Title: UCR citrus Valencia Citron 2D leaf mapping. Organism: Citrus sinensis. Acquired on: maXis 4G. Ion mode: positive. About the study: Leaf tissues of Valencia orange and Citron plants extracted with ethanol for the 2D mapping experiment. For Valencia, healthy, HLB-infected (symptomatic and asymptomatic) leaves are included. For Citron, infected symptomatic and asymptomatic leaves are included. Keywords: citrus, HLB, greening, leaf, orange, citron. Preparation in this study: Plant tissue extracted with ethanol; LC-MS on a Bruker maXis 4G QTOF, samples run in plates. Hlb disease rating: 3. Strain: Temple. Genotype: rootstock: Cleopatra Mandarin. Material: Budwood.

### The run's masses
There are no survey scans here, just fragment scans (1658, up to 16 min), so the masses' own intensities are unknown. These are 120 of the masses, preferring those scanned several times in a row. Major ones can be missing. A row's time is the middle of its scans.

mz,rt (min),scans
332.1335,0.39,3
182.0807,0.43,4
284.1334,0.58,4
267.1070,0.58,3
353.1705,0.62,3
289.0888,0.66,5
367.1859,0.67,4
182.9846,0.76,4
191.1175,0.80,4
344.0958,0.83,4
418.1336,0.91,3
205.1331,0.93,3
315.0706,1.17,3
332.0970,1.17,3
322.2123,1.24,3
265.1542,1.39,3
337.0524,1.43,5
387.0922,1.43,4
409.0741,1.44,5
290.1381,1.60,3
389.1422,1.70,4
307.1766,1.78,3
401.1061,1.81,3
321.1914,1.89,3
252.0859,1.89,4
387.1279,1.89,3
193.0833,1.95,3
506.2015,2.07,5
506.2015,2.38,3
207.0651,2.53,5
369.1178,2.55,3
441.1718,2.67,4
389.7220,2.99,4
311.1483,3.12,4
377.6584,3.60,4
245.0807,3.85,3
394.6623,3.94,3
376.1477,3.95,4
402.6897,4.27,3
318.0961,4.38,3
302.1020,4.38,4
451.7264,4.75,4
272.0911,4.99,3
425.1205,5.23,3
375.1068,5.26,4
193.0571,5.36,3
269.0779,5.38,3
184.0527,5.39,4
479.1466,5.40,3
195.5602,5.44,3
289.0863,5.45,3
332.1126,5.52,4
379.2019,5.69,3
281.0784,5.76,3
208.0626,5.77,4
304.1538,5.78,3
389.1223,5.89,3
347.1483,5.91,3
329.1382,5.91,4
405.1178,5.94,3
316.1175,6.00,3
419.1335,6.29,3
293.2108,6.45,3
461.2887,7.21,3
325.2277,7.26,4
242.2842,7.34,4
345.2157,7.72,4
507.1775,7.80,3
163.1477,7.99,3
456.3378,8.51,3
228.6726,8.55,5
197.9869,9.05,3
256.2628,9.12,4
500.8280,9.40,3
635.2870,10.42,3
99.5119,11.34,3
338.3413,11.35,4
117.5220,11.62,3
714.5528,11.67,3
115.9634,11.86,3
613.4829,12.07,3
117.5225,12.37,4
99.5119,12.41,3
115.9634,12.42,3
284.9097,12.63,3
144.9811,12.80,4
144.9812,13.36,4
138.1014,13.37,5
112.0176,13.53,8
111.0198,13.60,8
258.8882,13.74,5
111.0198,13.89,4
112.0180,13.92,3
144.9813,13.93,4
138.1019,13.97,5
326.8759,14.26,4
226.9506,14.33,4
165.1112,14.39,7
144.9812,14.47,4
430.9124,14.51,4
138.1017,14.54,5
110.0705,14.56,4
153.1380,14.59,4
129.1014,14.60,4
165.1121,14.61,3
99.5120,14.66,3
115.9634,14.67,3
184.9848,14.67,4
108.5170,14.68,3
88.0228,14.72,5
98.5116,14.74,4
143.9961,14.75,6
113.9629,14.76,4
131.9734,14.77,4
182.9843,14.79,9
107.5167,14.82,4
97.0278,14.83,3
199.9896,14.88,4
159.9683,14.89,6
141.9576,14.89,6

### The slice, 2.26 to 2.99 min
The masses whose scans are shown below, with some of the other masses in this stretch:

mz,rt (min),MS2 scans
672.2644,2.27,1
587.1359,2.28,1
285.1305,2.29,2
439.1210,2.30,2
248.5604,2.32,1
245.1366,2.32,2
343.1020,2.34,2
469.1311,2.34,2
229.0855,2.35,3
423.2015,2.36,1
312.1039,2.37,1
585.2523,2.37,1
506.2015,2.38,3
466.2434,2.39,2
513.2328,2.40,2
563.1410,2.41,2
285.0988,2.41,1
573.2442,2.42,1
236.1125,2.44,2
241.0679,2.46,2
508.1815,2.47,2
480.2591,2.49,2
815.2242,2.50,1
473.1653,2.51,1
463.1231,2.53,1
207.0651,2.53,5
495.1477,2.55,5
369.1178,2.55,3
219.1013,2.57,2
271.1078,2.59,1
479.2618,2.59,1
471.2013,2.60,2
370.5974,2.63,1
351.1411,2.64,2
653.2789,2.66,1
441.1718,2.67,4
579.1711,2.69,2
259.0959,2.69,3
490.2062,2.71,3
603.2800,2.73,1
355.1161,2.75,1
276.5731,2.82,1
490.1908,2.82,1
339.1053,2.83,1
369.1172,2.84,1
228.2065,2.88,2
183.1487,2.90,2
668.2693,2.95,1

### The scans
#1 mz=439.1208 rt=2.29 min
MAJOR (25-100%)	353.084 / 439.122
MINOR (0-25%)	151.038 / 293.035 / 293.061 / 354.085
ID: C18H24NaO11+; most likely C18H24O11 as [M+Na]+. No structure assigned. (p = 0.93).
Candidates for C18H24O11 [M+Na]+, with the chance of each:
  COc1cc(C(=O)OCC2OC(OC(C)(C)C(=O)O)C(O)C(O)C2O)ccc1O (in silico), p=0.22
  something else, p=0.78
Annotated peaks:
  151.038 = C8H7O3+
  293.061 = C12H14NaO7+
  439.122 = precursor

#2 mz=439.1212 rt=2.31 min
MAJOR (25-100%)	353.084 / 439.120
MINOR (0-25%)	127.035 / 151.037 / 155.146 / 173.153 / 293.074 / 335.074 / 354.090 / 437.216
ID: C18H24NaO11+; most likely C18H24O11 as [M+Na]+. No structure assigned. (p = 0.91).
Candidates for C18H24O11 [M+Na]+, with the chance of each:
  COc1cc(C(=O)OCC2OC(OC(C)(C)C(=O)O)C(O)C(O)C2O)ccc1O (in silico), p=0.22
  something else, p=0.78
Annotated peaks:
  127.035 = C4H8NaO3+
  173.153 = C10H21O2+
  439.120 = precursor

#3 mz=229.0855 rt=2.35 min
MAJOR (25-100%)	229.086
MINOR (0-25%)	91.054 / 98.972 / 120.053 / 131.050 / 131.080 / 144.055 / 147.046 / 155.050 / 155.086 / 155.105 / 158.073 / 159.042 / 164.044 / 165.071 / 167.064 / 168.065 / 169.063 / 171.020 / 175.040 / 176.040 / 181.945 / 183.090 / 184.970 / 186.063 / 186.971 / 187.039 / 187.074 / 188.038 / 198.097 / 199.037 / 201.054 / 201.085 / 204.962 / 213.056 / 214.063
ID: C14H13O3+; most likely C14H12O3 as [M+H]+. No structure assigned. (p = 0.92).
Candidates for C14H12O3 [M+H]+, with the chance of each:
  Seselin, CC1(C)C=Cc2c(ccc3ccc(=O)oc23)O1, p=0.18
  Xanthyletin, CC1(C)C=Cc2cc3ccc(=O)oc3cc2O1, p=0.11
  something else, p=0.71
Annotated peaks:
  91.054 = C7H7+
  155.050 = C11H7O+
  155.086 = C12H11+
  165.071 = C13H9+
  169.063 = C12H9O+
  175.040 = C10H7O3+
  187.039 = C11H7O3+
  187.074 = C12H11O2+
  199.037 = C12H7O3+
  201.054 = C12H9O3+
  213.056 = C13H9O3+
  229.086 = precursor

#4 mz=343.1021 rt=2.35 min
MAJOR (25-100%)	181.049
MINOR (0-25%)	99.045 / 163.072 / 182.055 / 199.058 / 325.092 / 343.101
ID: Composition C15H19O9+; not identified further. (p = 0.99).
Annotated peaks:
  99.045 = C5H7O2+
  181.049 = C9H9O4+
  199.058 = C9H11O5+
  325.092 = C15H17O8+
  343.101 = precursor

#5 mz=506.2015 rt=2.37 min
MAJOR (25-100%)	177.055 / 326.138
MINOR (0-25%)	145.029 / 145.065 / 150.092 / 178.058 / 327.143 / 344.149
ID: C25H32NO10+; most likely C25H31NO10 as [M+H]+. No structure assigned. (p = 0.99).
Annotated peaks:
  145.029 = C9H5O2+
  145.065 = C10H9O+
  150.092 = C9H12NO+
  177.055 = C10H9O3+
  326.138 = C19H20NO4+
  344.149 = C19H22NO5+

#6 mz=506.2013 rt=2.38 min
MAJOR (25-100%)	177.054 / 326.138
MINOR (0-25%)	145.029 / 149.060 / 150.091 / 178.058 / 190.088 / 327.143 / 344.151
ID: C25H32NO10+; most likely C25H31NO10 as [M+H]+. No structure assigned. (p = 0.99). Class: Fatty Acyls.
Annotated peaks:
  145.029 = C9H5O2+
  149.060 = C9H9O2+
  150.091 = C9H12NO+
  177.054 = C10H9O3+
  326.138 = C19H20NO4+
  344.151 = C19H22NO5+

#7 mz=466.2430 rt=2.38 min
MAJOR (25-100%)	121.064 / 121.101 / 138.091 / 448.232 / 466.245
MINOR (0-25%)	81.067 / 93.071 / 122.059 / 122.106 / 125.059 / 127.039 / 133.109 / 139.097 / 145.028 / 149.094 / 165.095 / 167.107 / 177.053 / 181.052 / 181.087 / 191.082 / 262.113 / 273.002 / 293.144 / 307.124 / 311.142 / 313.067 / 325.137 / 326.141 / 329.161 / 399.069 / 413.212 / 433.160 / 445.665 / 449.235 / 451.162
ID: C24H36NO8+; most likely C24H35NO8 as [M+H]+. No structure assigned. (p = 0.91).
Annotated peaks:
  93.071 = C7H9+
  121.064 = C8H9O+
  121.101 = C9H13+
  122.059 = C7H8NO+
  125.059 = C7H9O2+
  127.039 = C6H7O3+
  138.091 = C8H12NO+
  145.028 = C9H5O2+
  167.107 = C10H15O2+
  177.053 = C10H9O3+
  181.087 = C10H13O3+
  413.212 = C21H33O8+
  448.232 = C24H34NO7+
  466.245 = precursor

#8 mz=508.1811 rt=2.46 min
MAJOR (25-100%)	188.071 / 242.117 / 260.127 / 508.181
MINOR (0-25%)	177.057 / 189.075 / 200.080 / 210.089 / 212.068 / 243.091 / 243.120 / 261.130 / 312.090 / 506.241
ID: C24H30NO11+; most likely C24H29NO11 as [M+H]+. No structure assigned. (p = 0.90).
Annotated peaks:
  188.071 = C11H10NO2+
  210.089 = C14H12NO+
  212.068 = C13H10NO2+
  242.117 = C15H16NO2+
  260.127 = C15H18NO3+
  312.090 = C10H18NO10+
  508.181 = precursor

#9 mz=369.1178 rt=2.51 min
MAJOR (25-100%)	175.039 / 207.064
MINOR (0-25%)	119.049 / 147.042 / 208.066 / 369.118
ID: Composition C17H21O9+; not identified further. (p = 1.00).
Annotated peaks:
  119.049 = C8H7O+
  147.042 = C9H7O2+
  175.039 = C10H7O3+
  207.064 = C11H11O4+
  369.118 = precursor

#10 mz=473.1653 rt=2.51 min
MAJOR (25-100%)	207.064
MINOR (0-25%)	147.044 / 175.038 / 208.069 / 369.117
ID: C21H29O12+; most likely C21H28O12 as [M+H]+. No structure assigned. (p = 0.96).
Candidates for C21H28O12 [M+H]+, with the chance of each:
  COc1cc(C=CC(=O)OCC2OC(OC(C)(C)C(=O)O)C(O)C(O)C2O)cc(OC)c1O, p=0.52
  something else, p=0.48
Annotated peaks:
  147.044 = C9H7O2+
  175.038 = C10H7O3+
  207.064 = C11H11O4+
  369.117 = C17H21O9+

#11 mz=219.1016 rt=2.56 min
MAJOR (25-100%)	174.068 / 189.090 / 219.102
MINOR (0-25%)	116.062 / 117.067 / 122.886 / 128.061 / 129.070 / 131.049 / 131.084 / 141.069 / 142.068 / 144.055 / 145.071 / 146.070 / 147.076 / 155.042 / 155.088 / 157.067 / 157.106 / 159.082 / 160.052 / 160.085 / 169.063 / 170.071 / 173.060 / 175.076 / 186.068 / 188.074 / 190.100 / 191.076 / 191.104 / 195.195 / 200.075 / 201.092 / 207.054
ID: Composition C13H15O3+; not identified further. (p = 1.00).
Annotated peaks:
  129.070 = C10H9+
  131.049 = C9H7O+
  131.084 = C10H11+
  141.069 = C11H9+
  173.060 = C11H9O2+
  175.076 = C11H11O2+
  189.090 = C12H13O2+
  191.104 = C12H15O2+
  219.102 = precursor

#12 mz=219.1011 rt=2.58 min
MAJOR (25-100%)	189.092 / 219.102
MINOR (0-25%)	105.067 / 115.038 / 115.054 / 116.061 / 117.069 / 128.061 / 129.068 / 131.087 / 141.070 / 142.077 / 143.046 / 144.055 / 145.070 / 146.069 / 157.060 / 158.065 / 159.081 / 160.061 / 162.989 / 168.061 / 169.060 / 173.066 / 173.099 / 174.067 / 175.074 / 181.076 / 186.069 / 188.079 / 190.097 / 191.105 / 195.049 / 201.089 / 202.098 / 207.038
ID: Composition C13H15O3+; not identified further. (p = 0.99).
Annotated peaks:
  115.038 = C5H7O3+
  115.054 = C9H7+
  117.069 = C9H9+
  129.068 = C10H9+
  141.070 = C11H9+
  159.081 = C11H11O+
  175.074 = C11H11O2+
  189.092 = C12H13O2+
  191.105 = C12H15O2+
  201.089 = C13H13O2+
  219.102 = precursor

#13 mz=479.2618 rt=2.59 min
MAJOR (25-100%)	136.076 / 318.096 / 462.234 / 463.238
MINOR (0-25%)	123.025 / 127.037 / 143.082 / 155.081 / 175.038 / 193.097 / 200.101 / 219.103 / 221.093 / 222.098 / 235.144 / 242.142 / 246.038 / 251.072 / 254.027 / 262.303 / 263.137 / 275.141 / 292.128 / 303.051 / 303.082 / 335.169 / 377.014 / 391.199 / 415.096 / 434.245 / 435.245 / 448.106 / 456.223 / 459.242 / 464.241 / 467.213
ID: Ion formula probably C22H35N6O6+. This ion alone may not settle the call. (p = 0.70).
Annotated peaks:
  136.076 = C8H10NO+
  143.082 = C6H11N2O2+
  155.081 = C7H11N2O2+
  175.038 = C10H7O3+
  193.097 = C10H13N2O2+
  221.093 = C11H13N2O3+
  235.144 = C13H19N2O2+
  292.128 = C14H18N3O4+
  318.096 = C16H16NO6+
  462.234 = C22H32N5O6+

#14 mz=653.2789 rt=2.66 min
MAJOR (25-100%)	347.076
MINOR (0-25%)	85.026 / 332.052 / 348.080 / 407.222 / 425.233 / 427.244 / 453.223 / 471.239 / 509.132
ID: Formula only (level 4): C36H39F3N2O6, [M+H]+.
Annotated peaks:
  85.026 = C2H4F3+
  509.132 = C27H20F3N2O5+

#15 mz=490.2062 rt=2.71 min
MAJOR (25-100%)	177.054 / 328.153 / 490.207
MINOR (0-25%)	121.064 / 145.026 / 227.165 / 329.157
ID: C25H32NO9+; most likely C25H31NO9 as [M+H]+. No structure assigned. (p = 0.98).
Annotated peaks:
  121.064 = C8H9O+
  145.026 = C9H5O2+
  177.054 = C10H9O3+
  227.165 = C13H23O3+
  328.153 = C19H22NO4+
  490.207 = precursor

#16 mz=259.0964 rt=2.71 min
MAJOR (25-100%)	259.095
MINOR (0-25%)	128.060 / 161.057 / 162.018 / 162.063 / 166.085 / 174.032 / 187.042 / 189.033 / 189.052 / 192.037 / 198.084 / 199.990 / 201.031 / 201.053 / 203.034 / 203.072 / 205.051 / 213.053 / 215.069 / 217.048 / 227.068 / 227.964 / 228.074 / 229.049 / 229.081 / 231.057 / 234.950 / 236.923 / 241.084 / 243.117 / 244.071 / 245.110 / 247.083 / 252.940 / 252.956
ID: Composition C15H15O4+; not identified further. Possibly formed in the source. (p = 1.00).
Annotated peaks:
  201.053 = C12H9O3+
  203.034 = C11H7O4+
  205.051 = C11H9O4+
  213.053 = C13H9O3+
  215.069 = C13H11O3+
  217.048 = C12H9O4+
  227.068 = C14H11O3+
  229.049 = C13H9O4+
  241.084 = C15H13O3+
  259.095 = precursor

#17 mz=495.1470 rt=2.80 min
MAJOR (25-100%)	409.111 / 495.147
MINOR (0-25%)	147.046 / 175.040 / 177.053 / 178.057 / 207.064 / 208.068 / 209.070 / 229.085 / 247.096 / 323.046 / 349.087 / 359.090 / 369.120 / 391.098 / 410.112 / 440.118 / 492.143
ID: This mass peaks at the same time as that of scan 10, and together they fit one molecule, C21H28O12, as [M+H]+ there and [M+Na]+ here. [M+Na]+ of C21H28O12; probably COc1cc(C=CC(=O)OCC2OC(OC(C)(C)C(=O)O)C(O)C(O)C2O)cc(OC)c1O or a near isomer. (p = 0.72).
Annotated peaks:
  175.040 = C10H7O3+
  177.053 = C10H9O3+
  207.064 = C11H11O4+
  229.085 = C14H13O3+
  247.096 = C14H15O4+
  349.087 = C15H18NaO8+
  369.120 = C17H21O9+
  495.147 = precursor

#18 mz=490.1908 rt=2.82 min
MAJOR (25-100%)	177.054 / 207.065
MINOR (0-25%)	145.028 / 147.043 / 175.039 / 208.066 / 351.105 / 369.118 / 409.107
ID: C21H32NO12+; most likely C21H28O12 as [M+NH4]+. No structure assigned. (p = 0.93).
Candidates for C21H28O12 [M+NH4]+, with the chance of each:
  COc1cc(C=CC(=O)OCC2OC(OC(C)(C)C(=O)O)C(O)C(O)C2O)cc(OC)c1O, p=0.17
  something else, p=0.83
Annotated peaks:
  145.028 = C9H5O2+
  147.043 = C9H7O2+
  175.039 = C10H7O3+
  177.054 = C10H9O3+
  207.065 = C11H11O4+
  369.118 = C17H21O9+

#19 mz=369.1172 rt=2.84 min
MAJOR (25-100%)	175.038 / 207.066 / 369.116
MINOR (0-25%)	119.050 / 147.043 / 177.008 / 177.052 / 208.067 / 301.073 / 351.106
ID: Composition C17H21O9+; not identified further. (p = 1.00).
Annotated peaks:
  119.050 = C8H7O+
  147.043 = C9H7O2+
  175.038 = C10H7O3+
  207.066 = C11H11O4+
  351.106 = C17H19O8+
  369.116 = precursor

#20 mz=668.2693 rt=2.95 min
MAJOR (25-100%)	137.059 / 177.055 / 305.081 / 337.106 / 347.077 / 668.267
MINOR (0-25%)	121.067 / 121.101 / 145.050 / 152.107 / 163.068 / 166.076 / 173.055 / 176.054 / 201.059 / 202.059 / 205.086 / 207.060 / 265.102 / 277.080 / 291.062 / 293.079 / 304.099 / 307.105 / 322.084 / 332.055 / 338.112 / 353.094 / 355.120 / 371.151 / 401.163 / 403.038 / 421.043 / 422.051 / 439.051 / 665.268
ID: Small ions: 121.101 C9H13+. Tentative formulas, best first: C35H42NO12+ 0.19.

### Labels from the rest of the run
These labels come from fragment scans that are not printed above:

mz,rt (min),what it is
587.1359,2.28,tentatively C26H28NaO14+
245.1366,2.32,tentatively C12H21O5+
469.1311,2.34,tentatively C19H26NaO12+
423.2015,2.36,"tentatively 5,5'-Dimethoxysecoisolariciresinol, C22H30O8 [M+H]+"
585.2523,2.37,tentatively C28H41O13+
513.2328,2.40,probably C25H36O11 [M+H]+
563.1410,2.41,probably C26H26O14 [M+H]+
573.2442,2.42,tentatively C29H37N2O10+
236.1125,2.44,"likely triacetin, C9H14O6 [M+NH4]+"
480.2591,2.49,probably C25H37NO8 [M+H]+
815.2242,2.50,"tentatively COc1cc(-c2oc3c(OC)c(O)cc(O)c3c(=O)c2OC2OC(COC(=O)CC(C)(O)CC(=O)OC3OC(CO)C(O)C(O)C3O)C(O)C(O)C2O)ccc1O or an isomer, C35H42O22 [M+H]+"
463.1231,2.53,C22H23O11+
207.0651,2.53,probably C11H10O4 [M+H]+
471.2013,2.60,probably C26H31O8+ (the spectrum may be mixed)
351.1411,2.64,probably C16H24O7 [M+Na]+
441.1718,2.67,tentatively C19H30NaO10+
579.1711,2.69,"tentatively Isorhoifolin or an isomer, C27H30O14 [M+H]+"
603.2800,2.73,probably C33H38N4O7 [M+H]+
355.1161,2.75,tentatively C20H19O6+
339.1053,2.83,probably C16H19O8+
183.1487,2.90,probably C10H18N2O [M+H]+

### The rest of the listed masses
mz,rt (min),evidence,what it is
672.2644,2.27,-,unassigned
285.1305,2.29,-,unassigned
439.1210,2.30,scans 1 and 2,probably C18H24O11 [M+Na]+
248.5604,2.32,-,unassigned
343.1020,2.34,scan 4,C15H19O9+
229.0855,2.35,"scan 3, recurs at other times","probably C14H12O3 [M+H]+ (perhaps background, or a peak's tail)"
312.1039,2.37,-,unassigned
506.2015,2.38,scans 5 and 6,probably C25H31NO10 [M+H]+
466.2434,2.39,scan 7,probably C24H35NO8 [M+H]+
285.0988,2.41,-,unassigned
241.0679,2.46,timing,probably [M+Na]+ of the molecule that gives 236.1125 (likely triacetin)
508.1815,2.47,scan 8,probably C24H29NO11 [M+H]+
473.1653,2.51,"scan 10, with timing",probably [M+H]+ of the molecule that gives 495.1477 (C21H28O12)
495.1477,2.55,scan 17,"likely COc1cc(C=CC(=O)OCC2OC(OC(C)(C)C(=O)O)C(O)C(O)C2O)cc(OC)c1O or an isomer, C21H28O12 [M+Na]+"
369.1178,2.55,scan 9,C17H21O9+
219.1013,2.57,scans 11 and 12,C13H15O3+
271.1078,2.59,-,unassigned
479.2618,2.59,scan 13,tentatively C22H35N6O6+
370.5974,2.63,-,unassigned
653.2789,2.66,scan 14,probably C36H39F3N2O6 [M+H]+
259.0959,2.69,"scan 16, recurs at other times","C15H15O4+ (perhaps background, or a peak's tail)"
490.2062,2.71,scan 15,probably C25H31NO9 [M+H]+
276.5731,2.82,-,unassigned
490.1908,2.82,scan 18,probably C21H28O12 [M+NH4]+
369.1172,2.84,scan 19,C17H21O9+
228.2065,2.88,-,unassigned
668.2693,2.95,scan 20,unassigned

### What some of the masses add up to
- At 2.44 min, 2 masses probably come from one molecule, likely triacetin (C9H14O6): 236.1125 [M+NH4]+ and 241.0679 [M+Na]+.
- At 2.55 min, 2 masses probably come from one molecule, likely COc1cc(C=CC(=O)OCC2OC(OC(C)(C)C(=O)O)C(O)C(O)C2O)cc(OC)c1O or an isomer (C21H28O12): 495.1477 [M+Na]+ and 473.1653 [M+H]+.